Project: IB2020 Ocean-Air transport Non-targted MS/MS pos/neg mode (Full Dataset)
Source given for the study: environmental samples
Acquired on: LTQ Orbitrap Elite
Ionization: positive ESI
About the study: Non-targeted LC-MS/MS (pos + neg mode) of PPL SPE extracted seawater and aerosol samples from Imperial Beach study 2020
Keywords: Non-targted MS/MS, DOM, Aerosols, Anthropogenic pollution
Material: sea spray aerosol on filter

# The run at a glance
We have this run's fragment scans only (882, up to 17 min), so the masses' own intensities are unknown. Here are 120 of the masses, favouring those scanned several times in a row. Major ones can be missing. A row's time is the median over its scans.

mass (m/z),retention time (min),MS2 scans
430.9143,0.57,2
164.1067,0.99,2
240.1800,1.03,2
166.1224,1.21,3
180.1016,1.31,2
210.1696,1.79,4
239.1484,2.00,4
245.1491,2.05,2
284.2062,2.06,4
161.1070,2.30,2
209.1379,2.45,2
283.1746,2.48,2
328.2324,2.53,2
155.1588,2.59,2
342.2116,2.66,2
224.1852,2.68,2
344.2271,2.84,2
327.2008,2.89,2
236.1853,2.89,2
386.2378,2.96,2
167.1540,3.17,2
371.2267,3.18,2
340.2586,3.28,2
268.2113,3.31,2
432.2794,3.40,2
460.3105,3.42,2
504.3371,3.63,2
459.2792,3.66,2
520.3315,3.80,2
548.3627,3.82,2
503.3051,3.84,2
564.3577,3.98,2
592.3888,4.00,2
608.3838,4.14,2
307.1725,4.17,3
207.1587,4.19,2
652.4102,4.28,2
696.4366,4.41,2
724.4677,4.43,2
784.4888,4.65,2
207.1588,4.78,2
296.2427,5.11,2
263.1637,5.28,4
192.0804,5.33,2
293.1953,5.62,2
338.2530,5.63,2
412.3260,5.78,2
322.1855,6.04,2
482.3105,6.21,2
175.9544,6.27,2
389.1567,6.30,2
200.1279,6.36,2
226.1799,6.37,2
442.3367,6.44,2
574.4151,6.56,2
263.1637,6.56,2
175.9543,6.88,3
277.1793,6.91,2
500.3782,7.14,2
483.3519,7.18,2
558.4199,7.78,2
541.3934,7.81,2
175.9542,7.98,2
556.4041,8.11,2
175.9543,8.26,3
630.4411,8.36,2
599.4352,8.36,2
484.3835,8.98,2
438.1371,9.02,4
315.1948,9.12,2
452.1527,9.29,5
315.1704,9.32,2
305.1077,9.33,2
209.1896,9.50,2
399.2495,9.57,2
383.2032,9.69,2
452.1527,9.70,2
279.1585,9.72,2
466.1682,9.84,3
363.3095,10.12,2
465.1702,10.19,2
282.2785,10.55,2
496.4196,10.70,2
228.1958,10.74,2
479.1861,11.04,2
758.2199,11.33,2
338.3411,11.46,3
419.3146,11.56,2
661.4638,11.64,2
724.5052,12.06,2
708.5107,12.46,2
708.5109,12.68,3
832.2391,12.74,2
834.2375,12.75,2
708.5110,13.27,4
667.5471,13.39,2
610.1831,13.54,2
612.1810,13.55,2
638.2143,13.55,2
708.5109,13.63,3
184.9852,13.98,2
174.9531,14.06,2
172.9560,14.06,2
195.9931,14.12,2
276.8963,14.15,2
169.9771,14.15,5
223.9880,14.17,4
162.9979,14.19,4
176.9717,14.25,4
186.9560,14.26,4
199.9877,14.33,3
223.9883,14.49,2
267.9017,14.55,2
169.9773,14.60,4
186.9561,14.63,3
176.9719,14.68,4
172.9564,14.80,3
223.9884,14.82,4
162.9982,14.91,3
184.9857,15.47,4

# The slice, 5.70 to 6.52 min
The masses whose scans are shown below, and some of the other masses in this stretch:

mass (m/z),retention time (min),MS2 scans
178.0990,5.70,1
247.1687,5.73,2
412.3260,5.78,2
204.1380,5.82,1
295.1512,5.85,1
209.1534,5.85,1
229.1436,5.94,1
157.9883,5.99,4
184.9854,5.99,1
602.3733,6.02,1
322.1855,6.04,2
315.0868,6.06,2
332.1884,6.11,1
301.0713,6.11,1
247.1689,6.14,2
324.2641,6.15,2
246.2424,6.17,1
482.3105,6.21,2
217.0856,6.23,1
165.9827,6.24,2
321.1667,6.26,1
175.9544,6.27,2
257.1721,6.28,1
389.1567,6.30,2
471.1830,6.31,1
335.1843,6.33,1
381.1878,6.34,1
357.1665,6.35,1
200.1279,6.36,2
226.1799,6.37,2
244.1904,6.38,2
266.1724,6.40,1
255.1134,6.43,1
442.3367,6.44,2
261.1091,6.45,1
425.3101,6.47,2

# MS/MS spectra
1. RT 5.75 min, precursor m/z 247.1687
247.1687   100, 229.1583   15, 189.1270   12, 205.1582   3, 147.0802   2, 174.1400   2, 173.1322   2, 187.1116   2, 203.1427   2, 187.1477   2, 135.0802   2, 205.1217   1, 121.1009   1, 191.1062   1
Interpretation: Ion formula C16H23O2+; adduct and structure open. (p = 1.00).
Fragment ions:
  247.1687 = precursor
  229.1583 = C16H21O+ loss of H2O
  205.1582 = C14H21O+ loss of C2H2O
  205.1217 = C13H17O2+ loss of C3H6
  203.1427 = C14H19O+ loss of C2H4O
  191.1062 = C12H15O2+ loss of C4H8
  189.1270 = C13H17O+ loss of C3H6O
  187.1477 = C14H19+ loss of C2H4O2
  187.1116 = C13H15O+ loss of C3H8O
  174.1400 = C13H18+•
  173.1322 = C13H17+ loss of C3H6O2
  147.0802 = C10H11O+ loss of C6H12O
  135.0802 = C9H11O+ loss of C7H12O
  121.1009 = C9H13+ loss of C7H10O2

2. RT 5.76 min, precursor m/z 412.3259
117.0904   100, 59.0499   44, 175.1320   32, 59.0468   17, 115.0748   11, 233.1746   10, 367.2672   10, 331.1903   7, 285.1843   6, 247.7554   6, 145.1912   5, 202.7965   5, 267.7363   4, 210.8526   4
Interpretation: Ion C20H46NO7+, likely [M+NH4]+ of C20H42O7; structure open. This scan alone may not settle the call. (p = 0.90).
Ranked candidates for C20H42O7 [M+NH4]+:
  CCOC(C)COC(C)COC(C)COC(C)COC(C)COC(C)CO, p=0.35
  CCOCC(C)OCC(C)OCC(C)OCC(C)OCC(C)OCC(C)O, p=0.22
  other, p=0.43
Fragment ions:
  367.2672 = C18H39O7+ loss of C2H7N
  175.1320 = C9H19O3+
  117.0904 = C6H13O2+
  115.0748 = C6H11O2+
  59.0499 = C3H7O+

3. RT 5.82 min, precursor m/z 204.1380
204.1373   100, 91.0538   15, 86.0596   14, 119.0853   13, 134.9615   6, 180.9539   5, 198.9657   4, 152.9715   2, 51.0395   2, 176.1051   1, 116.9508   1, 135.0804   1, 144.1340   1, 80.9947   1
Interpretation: Best ion formula, uncertain: C13H18NO+. This spectrum alone may not be enough to confirm it. (p = 0.84).
Fragment ions:
  204.1373 = precursor
  135.0804 = C9H11O+ loss of C4H7N
  119.0853 = C9H11+ loss of C4H7NO
  91.0538 = C7H7+ loss of C6H11NO
  86.0596 = C4H8NO+ loss of C9H10

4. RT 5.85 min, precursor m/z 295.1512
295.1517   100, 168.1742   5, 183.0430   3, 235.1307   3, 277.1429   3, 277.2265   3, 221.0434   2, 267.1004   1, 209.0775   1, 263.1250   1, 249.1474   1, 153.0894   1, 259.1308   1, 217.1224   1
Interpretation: Best ion formula, uncertain: C14H24NaO5+. This scan alone may not settle the call.

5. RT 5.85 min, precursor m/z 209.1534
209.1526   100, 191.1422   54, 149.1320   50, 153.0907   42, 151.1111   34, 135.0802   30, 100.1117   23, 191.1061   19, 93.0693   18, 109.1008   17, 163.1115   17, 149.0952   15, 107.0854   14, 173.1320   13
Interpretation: Ion C13H21O2+, likely [M+H]+ of C13H20O2; structure open. (p = 0.73).
Ranked candidates for C13H20O2 [M+H]+:
  CC(=O)C=CC12OC1(C)CCCC2(C)C, p=0.07
  CC1=CC(=O)CC(C)(C)C1=CCC(C)O, p=0.04
  other, p=0.89
Fragment ions:
  209.1526 = precursor
  191.1422 = C13H19O+ loss of H2O
  173.1320 = C13H17+ loss of 2 H2O
  163.1115 = C11H15O+ loss of C2H6O
  153.0907 = C9H13O2+ loss of C4H8
  151.1111 = C10H15O+ loss of C3H6O
  149.1320 = C11H17+ loss of C2H4O2
  149.0952 = C10H13O+ loss of C3H8O
  135.0802 = C9H11O+ loss of C4H10O
  109.1008 = C8H13+ loss of C5H8O2
  107.0854 = C8H11+ loss of C5H10O2
  93.0693 = C7H9+ loss of C6H12O2

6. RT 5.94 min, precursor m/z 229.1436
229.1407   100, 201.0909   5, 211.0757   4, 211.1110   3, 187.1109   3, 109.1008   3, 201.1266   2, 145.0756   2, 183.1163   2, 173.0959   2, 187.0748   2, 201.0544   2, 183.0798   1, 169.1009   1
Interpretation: Low-mass fragments fit 145.0756 C9H9N2+, 109.1008 C8H13+. No formula scored well. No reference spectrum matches.

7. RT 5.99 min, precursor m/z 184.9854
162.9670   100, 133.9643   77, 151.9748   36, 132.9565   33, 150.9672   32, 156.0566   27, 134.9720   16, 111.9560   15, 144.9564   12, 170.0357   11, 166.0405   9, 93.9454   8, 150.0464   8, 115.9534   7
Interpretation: Likely inorganic or metal-containing ion. (p = 0.80)

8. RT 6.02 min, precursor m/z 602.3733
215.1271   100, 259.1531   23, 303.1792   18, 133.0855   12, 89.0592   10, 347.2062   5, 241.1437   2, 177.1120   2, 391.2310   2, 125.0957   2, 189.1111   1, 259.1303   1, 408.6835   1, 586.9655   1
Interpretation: Ion C27H56NO13+, likely [M+NH4]+ of C27H52O13; structure open. (p = 0.98).
Ranked candidates for C27H52O13 [M+NH4]+:
  O=C(O)CCCCCCCC(=O)OCCOCCOCCOCCOCCOCCOCCOCCOCCO (in silico), p=0.15
  O=C(CCCCCCCC(=O)OCCOCCOCCOCCOCCO)OCCOCCOCCOCCO (in silico), p=0.07
  other, p=0.78
Fragment ions:
  303.1792 = C15H27O6+
  259.1531 = C13H23O5+
  215.1271 = C11H19O4+
  133.0855 = C6H13O3+
  89.0592 = C4H9O2+

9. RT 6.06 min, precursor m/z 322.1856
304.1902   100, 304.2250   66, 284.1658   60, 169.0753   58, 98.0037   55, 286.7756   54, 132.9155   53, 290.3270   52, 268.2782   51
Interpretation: Best ion formula, uncertain: C14H28NO7+. This scan alone may not settle the call.

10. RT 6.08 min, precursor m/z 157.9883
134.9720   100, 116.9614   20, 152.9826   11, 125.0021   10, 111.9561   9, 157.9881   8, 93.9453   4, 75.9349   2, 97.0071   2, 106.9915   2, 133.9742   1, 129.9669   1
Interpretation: Likely inorganic or metal-containing ion. (p = 0.80)

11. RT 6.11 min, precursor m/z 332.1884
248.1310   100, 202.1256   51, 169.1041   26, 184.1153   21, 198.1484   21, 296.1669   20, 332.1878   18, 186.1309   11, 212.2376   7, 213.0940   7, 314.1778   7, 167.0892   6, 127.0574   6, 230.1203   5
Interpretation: Ion C16H30NO4S+, likely [M+H]+ of C16H29NO4S; structure open. (p = 0.92).
Fragment ions:
  332.1878 = precursor
  314.1778 = C16H28NO3S+ loss of H2O
  296.1669 = C16H26NO2S+ loss of 2 H2O
  248.1310 = C11H22NO3S+ loss of C5H8O
  230.1203 = C11H20NO2S+ loss of C5H10O2
  213.0940 = C11H17O2S+ loss of C5H13NO2
  212.2376 = C14H30N+ loss of C2O4S
  202.1256 = C10H20NOS+ loss of C6H10O3
  198.1484 = C11H20NO2+ loss of C5H10O2S
  186.1309 = C10H20NS+ loss of C6H10O4
  184.1153 = C10H18NS+ loss of C6H12O4
  169.1041 = C10H17S+ loss of C6H13NO4
  167.0892 = C10H15S+ loss of C6H15NO4
  127.0574 = C7H11S+

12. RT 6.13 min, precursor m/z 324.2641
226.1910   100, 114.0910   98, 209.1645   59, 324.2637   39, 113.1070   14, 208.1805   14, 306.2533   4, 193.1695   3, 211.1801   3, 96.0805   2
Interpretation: Ion C18H34N3O2+, likely [M+H]+ of C18H33N3O2; structure open. (p = 0.76).
Ranked candidates for C18H33N3O2 [M+H]+:
  CCCCCC(=O)NCCCCCC(=O)NCCCCCC#N (in silico), p=0.10
  other, p=0.90
Fragment ions:
  324.2637 = precursor
  306.2533 = C18H32N3O+ loss of H2O
  226.1910 = C12H24N3O+ loss of C6H10O
  209.1645 = C12H21N2O+ loss of C6H13NO
  208.1805 = C12H22N3+ loss of C6H12O2
  114.0910 = C6H12NO+
  113.1070 = C6H13N2+

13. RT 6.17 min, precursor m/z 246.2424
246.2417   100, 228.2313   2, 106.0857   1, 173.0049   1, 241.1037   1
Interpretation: Ion formula C14H32NO2+; adduct and structure open. (p = 1.00).
Fragment ions:
  246.2417 = precursor
  228.2313 = C14H30NO+ loss of H2O
  106.0857 = C4H12NO2+ loss of C10H20

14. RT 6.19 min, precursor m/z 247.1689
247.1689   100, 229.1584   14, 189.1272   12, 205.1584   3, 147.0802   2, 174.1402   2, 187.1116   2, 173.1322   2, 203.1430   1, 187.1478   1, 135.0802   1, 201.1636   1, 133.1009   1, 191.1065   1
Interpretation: Ion formula C16H23O2+; adduct and structure open. (p = 1.00).
Fragment ions:
  247.1689 = precursor
  229.1584 = C16H21O+ loss of H2O
  205.1584 = C14H21O+ loss of C2H2O
  203.1430 = C14H19O+ loss of C2H4O
  201.1636 = C15H21+ loss of CH2O2
  191.1065 = C12H15O2+ loss of C4H8
  189.1272 = C13H17O+ loss of C3H6O
  187.1478 = C14H19+ loss of C2H4O2
  187.1116 = C13H15O+ loss of C3H8O
  174.1402 = C13H18+•
  173.1322 = C13H17+ loss of C3H6O2
  147.0802 = C10H11O+ loss of C6H12O
  135.0802 = C9H11O+ loss of C7H12O
  133.1009 = C10H13+ loss of C6H10O2

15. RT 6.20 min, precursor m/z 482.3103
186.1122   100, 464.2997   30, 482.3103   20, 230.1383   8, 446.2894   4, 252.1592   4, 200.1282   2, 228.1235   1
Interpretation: Ion formula C26H44NO7+; adduct and structure open. (p = 0.99).
Fragment ions:
  482.3103 = precursor
  464.2997 = C26H42NO6+ loss of H2O
  446.2894 = C26H40NO5+ loss of 2 H2O
  230.1383 = C11H20NO4+
  186.1122 = C9H16NO3+

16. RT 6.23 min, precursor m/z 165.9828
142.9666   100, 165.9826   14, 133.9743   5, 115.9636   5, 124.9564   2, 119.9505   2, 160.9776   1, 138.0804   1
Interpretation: Likely inorganic or metal-containing ion. (p = 0.80)

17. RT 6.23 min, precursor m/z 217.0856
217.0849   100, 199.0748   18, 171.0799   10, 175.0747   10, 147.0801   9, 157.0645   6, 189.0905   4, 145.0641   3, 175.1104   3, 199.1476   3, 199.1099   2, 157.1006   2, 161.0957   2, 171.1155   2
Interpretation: Ion formula C13H13O3+; adduct and structure open. (p = 1.00).
Fragment ions:
  217.0849 = precursor
  199.0748 = C13H11O2+ loss of H2O
  189.0905 = C12H13O2+ loss of CO
  175.0747 = C11H11O2+ loss of C2H2O
  171.0799 = C12H11O+ loss of CH2O2
  161.0957 = C11H13O+ loss of C2O2
  157.0645 = C11H9O+ loss of C2H4O2
  147.0801 = C10H11O+ loss of C3H2O2
  145.0641 = C10H9O+ loss of C3H4O2

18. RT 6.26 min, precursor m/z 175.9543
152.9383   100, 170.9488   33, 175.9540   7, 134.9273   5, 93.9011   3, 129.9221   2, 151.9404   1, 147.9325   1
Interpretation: Likely inorganic or metal-containing ion. (p = 0.80)

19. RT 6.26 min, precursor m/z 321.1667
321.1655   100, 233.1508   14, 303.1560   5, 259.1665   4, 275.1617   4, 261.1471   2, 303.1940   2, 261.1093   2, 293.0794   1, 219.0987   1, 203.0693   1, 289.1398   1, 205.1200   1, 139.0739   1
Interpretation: Ion C16H26NaO5+, likely [M+Na]+ of C16H26O5; structure open. (p = 0.94).
Ranked candidates for C16H26O5 [M+Na]+:
  CC1CCC2(C)C(C)C(O)OC3OC4(C)CCC1C32OO4, p=0.20
  CC1CCC2C(C)C(O)OC3OC4(C)CCC1C32COO4, p=0.05
  CC1CCC2C(C)C(O)OC3OC4(C)CCCC1C32OO4, p=0.05
  other, p=0.70
Fragment ions:
  321.1655 = precursor
  303.1560 = C16H24NaO4+ loss of H2O
  289.1398 = C15H22NaO4+ loss of CH4O
  275.1617 = C15H24NaO3+ loss of CH2O2
  261.1471 = C16H21O3+
  261.1093 = C13H18NaO4+ loss of C3H8O
  259.1665 = C15H24NaO2+ loss of CH2O3
  233.1508 = C13H22NaO2+ loss of C3H4O3
  219.0987 = C11H16NaO3+ loss of C5H10O2
  205.1200 = C11H18NaO2+ loss of C5H8O3

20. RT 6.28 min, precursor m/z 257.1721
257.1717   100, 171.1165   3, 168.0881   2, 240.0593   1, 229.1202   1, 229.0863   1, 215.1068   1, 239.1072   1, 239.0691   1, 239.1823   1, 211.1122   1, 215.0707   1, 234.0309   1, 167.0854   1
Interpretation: Best ion formula, uncertain: C17H22NO+. What was isolated is the M+1 isotope of that ion.

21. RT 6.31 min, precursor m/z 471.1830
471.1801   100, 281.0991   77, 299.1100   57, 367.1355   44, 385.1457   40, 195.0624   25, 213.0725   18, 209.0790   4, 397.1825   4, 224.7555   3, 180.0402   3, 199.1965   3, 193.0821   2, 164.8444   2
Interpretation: Likely CC(O)CC(=O)OC(C)CC(=O)OC(C)CC(=O)OC(C)CC(=O)OC(C)CC(=O)O (C20H32O11, [M+Na]+). (p = 0.78).
Ranked candidates for C20H32O11 [M+Na]+:
  CC(O)CC(=O)OC(C)CC(=O)OC(C)CC(=O)OC(C)CC(=O)OC(C)CC(=O)O, p=0.78
  other, p=0.22
Fragment ions:
  471.1801 = precursor
  397.1825 = C18H30NaO8+ loss of C2H2O3
  385.1457 = C16H26NaO9+ loss of C4H6O2
  367.1355 = C16H24NaO8+ loss of C4H8O3
  299.1100 = C12H20NaO7+ loss of C8H12O4
  281.0991 = C12H18NaO6+ loss of C8H14O5
  213.0725 = C8H14NaO5+
  195.0624 = C8H12NaO4+

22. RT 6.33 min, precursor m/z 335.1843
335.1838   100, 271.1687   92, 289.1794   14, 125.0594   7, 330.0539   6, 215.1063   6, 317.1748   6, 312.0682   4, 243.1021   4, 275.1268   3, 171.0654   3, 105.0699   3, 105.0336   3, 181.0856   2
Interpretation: Best ion formula, uncertain: C19H27O5+. (p = 0.74).
Fragment ions:
  335.1838 = precursor
  317.1748 = C19H25O4+ loss of H2O
  289.1794 = C18H25O3+ loss of CH2O2
  271.1687 = C18H23O2+ loss of CH2O2 + H2O
  215.1063 = C14H15O2+ loss of C5H12O3
  125.0594 = C7H9O2+

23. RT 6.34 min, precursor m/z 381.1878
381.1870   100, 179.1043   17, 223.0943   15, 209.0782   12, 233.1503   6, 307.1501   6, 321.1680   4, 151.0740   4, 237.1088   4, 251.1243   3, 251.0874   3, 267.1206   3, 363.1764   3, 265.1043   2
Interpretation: Ion C18H30NaO7+, likely [M+Na]+ of C18H30O7; structure open. (p = 0.93).
Fragment ions:
  381.1870 = precursor
  363.1764 = C18H28NaO6+ loss of H2O
  321.1680 = C18H25O5+
  307.1501 = C15H24NaO5+ loss of C3H6O2
  265.1043 = C12H18NaO5+ loss of C6H12O2
  251.1243 = C12H20NaO4+ loss of C6H10O3
  251.0874 = C11H16NaO5+ loss of C7H14O2
  237.1088 = C11H18NaO4+ loss of C7H12O3
  233.1503 = C13H22NaO2+ loss of C5H8O5
  223.0943 = C10H16NaO4+ loss of C8H14O3
  209.0782 = C9H14NaO4+ loss of C9H16O3
  179.1043 = C9H16NaO2+
  151.0740 = C9H11O2+

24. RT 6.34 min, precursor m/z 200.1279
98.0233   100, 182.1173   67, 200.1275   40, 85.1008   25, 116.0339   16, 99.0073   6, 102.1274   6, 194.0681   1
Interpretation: Ion C10H18NO3+, likely [M+H]+ of C10H17NO3; structure open. (p = 0.98).
Ranked candidates for C10H17NO3 [M+H]+:
  4-(hexylamino)-4-oxobut-2-enoic acid, CCCCCCNC(=O)C=CC(=O)O, p=0.13
  4-(2-ethylbutylamino)-4-oxobut-2-enoic acid, CCC(CC)CNC(=O)C=CC(=O)O, p=0.03
  other, p=0.84
Fragment ions:
  200.1275 = precursor
  182.1173 = C10H16NO2+ loss of H2O
  116.0339 = C4H6NO3+ loss of C6H12
  102.1274 = C6H16N+ loss of C4H2O3
  99.0073 = C4H3O3+ loss of C6H15N
  98.0233 = C4H4NO2+ loss of C6H14O
  85.1008 = C6H13+ loss of C4H5NO3

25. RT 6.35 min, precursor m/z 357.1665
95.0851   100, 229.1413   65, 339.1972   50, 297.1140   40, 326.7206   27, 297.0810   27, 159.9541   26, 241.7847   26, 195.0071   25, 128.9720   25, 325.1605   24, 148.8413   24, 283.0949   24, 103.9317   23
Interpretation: Best ion formula, uncertain: C19H26NaO5+. This ion alone may not settle the call.

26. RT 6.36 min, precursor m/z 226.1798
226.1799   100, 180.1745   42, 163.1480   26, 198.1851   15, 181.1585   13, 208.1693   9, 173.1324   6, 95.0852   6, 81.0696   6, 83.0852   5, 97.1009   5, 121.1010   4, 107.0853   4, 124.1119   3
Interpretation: Ion formula C13H24NO2+; adduct and structure open. (p = 1.00).
Fragment ions:
  226.1799 = precursor
  208.1693 = C13H22NO+ loss of H2O
  198.1851 = C12H24NO+ loss of CO
  181.1585 = C12H21O+ loss of CH3NO
  180.1745 = C12H22N+ loss of CH2O2
  173.1324 = C13H17+ loss of 2 H2O + NH3
  163.1480 = C12H19+ loss of CH5NO2
  124.1119 = C8H14N+ loss of C5H10O2
  121.1010 = C9H13+ loss of C4H11NO2
  107.0853 = C8H11+ loss of C5H13NO2
  97.1009 = C7H13+ loss of C6H11NO2
  95.0852 = C7H11+ loss of C6H13NO2
  83.0852 = C6H11+ loss of C7H13NO2
  81.0696 = C6H9+ loss of C7H15NO2

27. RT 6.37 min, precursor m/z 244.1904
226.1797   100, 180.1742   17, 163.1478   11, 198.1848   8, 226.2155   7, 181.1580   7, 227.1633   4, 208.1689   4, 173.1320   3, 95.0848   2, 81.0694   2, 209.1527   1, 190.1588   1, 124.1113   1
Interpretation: Ion C13H26NO3+, likely [M+H]+ of C13H25NO3; structure open. (p = 0.98).
Ranked candidates for C13H25NO3 [M+H]+:
  13-amino-13-oxotridecanoic acid, NC(=O)CCCCCCCCCCCC(=O)O (in silico), p=0.08
  N-Undecanoylglycine, CCCCCCCCCCC(=O)NCC(=O)O, p=0.05
  NCCCC(=O)CCCCCCCCC(=O)O (in silico), p=0.04
  other, p=0.83
Fragment ions:
  226.1797 = C13H24NO2+ loss of H2O
  198.1848 = C12H24NO+ loss of CH2O2
  181.1580 = C12H21O+ loss of CH5NO2
  180.1742 = C12H22N+ loss of CH2O2 + H2O
  163.1478 = C12H19+

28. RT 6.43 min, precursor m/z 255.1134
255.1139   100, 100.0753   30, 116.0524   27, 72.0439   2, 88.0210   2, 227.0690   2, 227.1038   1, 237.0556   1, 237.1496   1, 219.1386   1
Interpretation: Tentatively diethylcarbamothioyl N,N-diethylcarbamate, CCN(CC)C(=O)OC(=S)N(CC)CC (C10H20N2O2S, [M+Na]+). (p = 0.57).
Fragment ions:
  255.1139 = precursor
  116.0524 = C5H10NS+ loss of C5H10NNaO2
  100.0753 = C5H10NO+ loss of C5H10NNaOS
  88.0210 = C3H6NS+ loss of C7H14NNaO2
  72.0439 = C3H6NO+ loss of C7H14NNaOS

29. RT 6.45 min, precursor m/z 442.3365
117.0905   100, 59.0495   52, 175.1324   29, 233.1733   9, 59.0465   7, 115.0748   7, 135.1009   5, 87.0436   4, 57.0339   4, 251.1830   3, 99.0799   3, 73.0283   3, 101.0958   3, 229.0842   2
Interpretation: Tentatively PPG (7), CC(O)COC(C)COC(C)COC(C)COC(C)COC(C)COC(C)CO (C21H44O8, [M+NH4]+). (p = 0.50). Class: Organooxygen compounds.
Ranked candidates for C21H44O8 [M+NH4]+:
  PPG (7), CC(O)COC(C)COC(C)COC(C)COC(C)COC(C)COC(C)CO, p=0.50
  CC(O)COCC(C)OCC(C)OCC(C)OCC(C)OCC(C)OCC(C)O, p=0.06
  other, p=0.44
Fragment ions:
  233.1733 = C12H25O4+
  175.1324 = C9H19O3+
  135.1009 = C6H15O3+
  117.0905 = C6H13O2+
  115.0748 = C6H11O2+
  87.0436 = C4H7O2+
  59.0495 = C3H7O+
  57.0339 = C3H5O+

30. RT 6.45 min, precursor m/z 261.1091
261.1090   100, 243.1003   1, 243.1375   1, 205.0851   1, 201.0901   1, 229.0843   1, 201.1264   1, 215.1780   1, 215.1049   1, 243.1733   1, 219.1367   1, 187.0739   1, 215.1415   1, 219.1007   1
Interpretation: Best ion formula, uncertain: C13H18NaO4+. This scan alone may not settle the call.

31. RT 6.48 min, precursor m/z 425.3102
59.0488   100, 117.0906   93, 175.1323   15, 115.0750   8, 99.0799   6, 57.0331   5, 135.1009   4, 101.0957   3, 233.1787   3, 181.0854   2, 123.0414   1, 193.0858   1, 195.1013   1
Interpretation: Elutes with scan 29, and the two masses fit one molecule, C21H44O8, as [M+NH4]+ there and [M+H]+ here. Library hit: PPG (7); C21H44O8; [M+H]+; CC(O)COC(C)COC(C)COC(C)COC(C)COC(C)COC(C)CO. Regioisomers cannot be ruled out by MS2.
Fragment ions:
  175.1323 = C9H19O3+
  117.0906 = C6H13O2+
  115.0750 = C6H11O2+
  99.0799 = C6H11O+
  59.0488 = C3H7O+
  57.0331 = C3H5O+

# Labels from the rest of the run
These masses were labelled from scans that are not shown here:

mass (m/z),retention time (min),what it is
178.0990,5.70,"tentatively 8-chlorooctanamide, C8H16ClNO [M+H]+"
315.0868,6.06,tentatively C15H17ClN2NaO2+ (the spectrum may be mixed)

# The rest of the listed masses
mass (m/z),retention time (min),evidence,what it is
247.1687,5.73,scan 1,C16H23O2+
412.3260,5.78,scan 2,probably C20H42O7 [M+NH4]+
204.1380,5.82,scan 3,tentatively C13H18NO+
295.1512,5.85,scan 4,tentatively C14H24NaO5+
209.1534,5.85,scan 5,probably C13H20O2 [M+H]+
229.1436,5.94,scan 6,unknown
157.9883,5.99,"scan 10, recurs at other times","probably an inorganic or metal-containing ion (perhaps background, or a peak's tail)"
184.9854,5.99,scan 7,probably an inorganic or metal-containing ion
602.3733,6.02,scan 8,probably C27H52O13 [M+NH4]+
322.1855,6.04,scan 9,tentatively C14H28NO7+
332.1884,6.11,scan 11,probably C16H29NO4S [M+H]+
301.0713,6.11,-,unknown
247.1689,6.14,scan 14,C16H23O2+
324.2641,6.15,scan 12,probably C18H33N3O2 [M+H]+
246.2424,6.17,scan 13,C14H32NO2+
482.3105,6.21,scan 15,C26H44NO7+
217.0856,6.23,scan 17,C13H13O3+
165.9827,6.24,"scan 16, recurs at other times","probably an inorganic or metal-containing ion (perhaps background, or a peak's tail)"
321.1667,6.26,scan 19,probably C16H26O5 [M+Na]+
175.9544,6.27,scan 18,probably an inorganic or metal-containing ion
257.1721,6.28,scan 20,perhaps an isotope peak of C17H22NO+
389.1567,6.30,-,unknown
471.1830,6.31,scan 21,"likely CC(O)CC(=O)OC(C)CC(=O)OC(C)CC(=O)OC(C)CC(=O)OC(C)CC(=O)O, C20H32O11 [M+Na]+"
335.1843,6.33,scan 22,tentatively C19H27O5+
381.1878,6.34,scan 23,probably C18H30O7 [M+Na]+
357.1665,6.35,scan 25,tentatively C19H26NaO5+
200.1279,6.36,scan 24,probably C10H17NO3 [M+H]+
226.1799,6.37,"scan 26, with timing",probably [M+H-H2O]+ of the molecule that gives 244.1904 (C13H25NO3)
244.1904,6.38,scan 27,probably C13H25NO3 [M+H]+
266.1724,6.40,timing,probably [M+Na]+ of the molecule that gives 244.1904 (C13H25NO3)
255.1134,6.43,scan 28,"tentatively diethylcarbamothioyl N,N-diethylcarbamate, C10H20N2O2S [M+Na]+"
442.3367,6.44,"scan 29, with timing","probably [M+NH4]+ of the molecule that gives 425.3101 (putatively PPG (7)), usually a lab contaminant"
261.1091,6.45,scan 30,tentatively C13H18NaO4+
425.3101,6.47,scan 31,"putatively PPG (7), C21H44O8 [M+H]+, usually a lab contaminant"

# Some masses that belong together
- At 6.38 min, 3 masses probably come from one molecule, C13H25NO3: 244.1904 [M+H]+, 266.1724 [M+Na]+ and 226.1799 [M+H-H2O]+.
- At 6.47 min, 2 masses probably come from one molecule, putatively PPG (7) (C21H44O8), usually a lab contaminant: 425.3101 [M+H]+ and 442.3367 [M+NH4]+.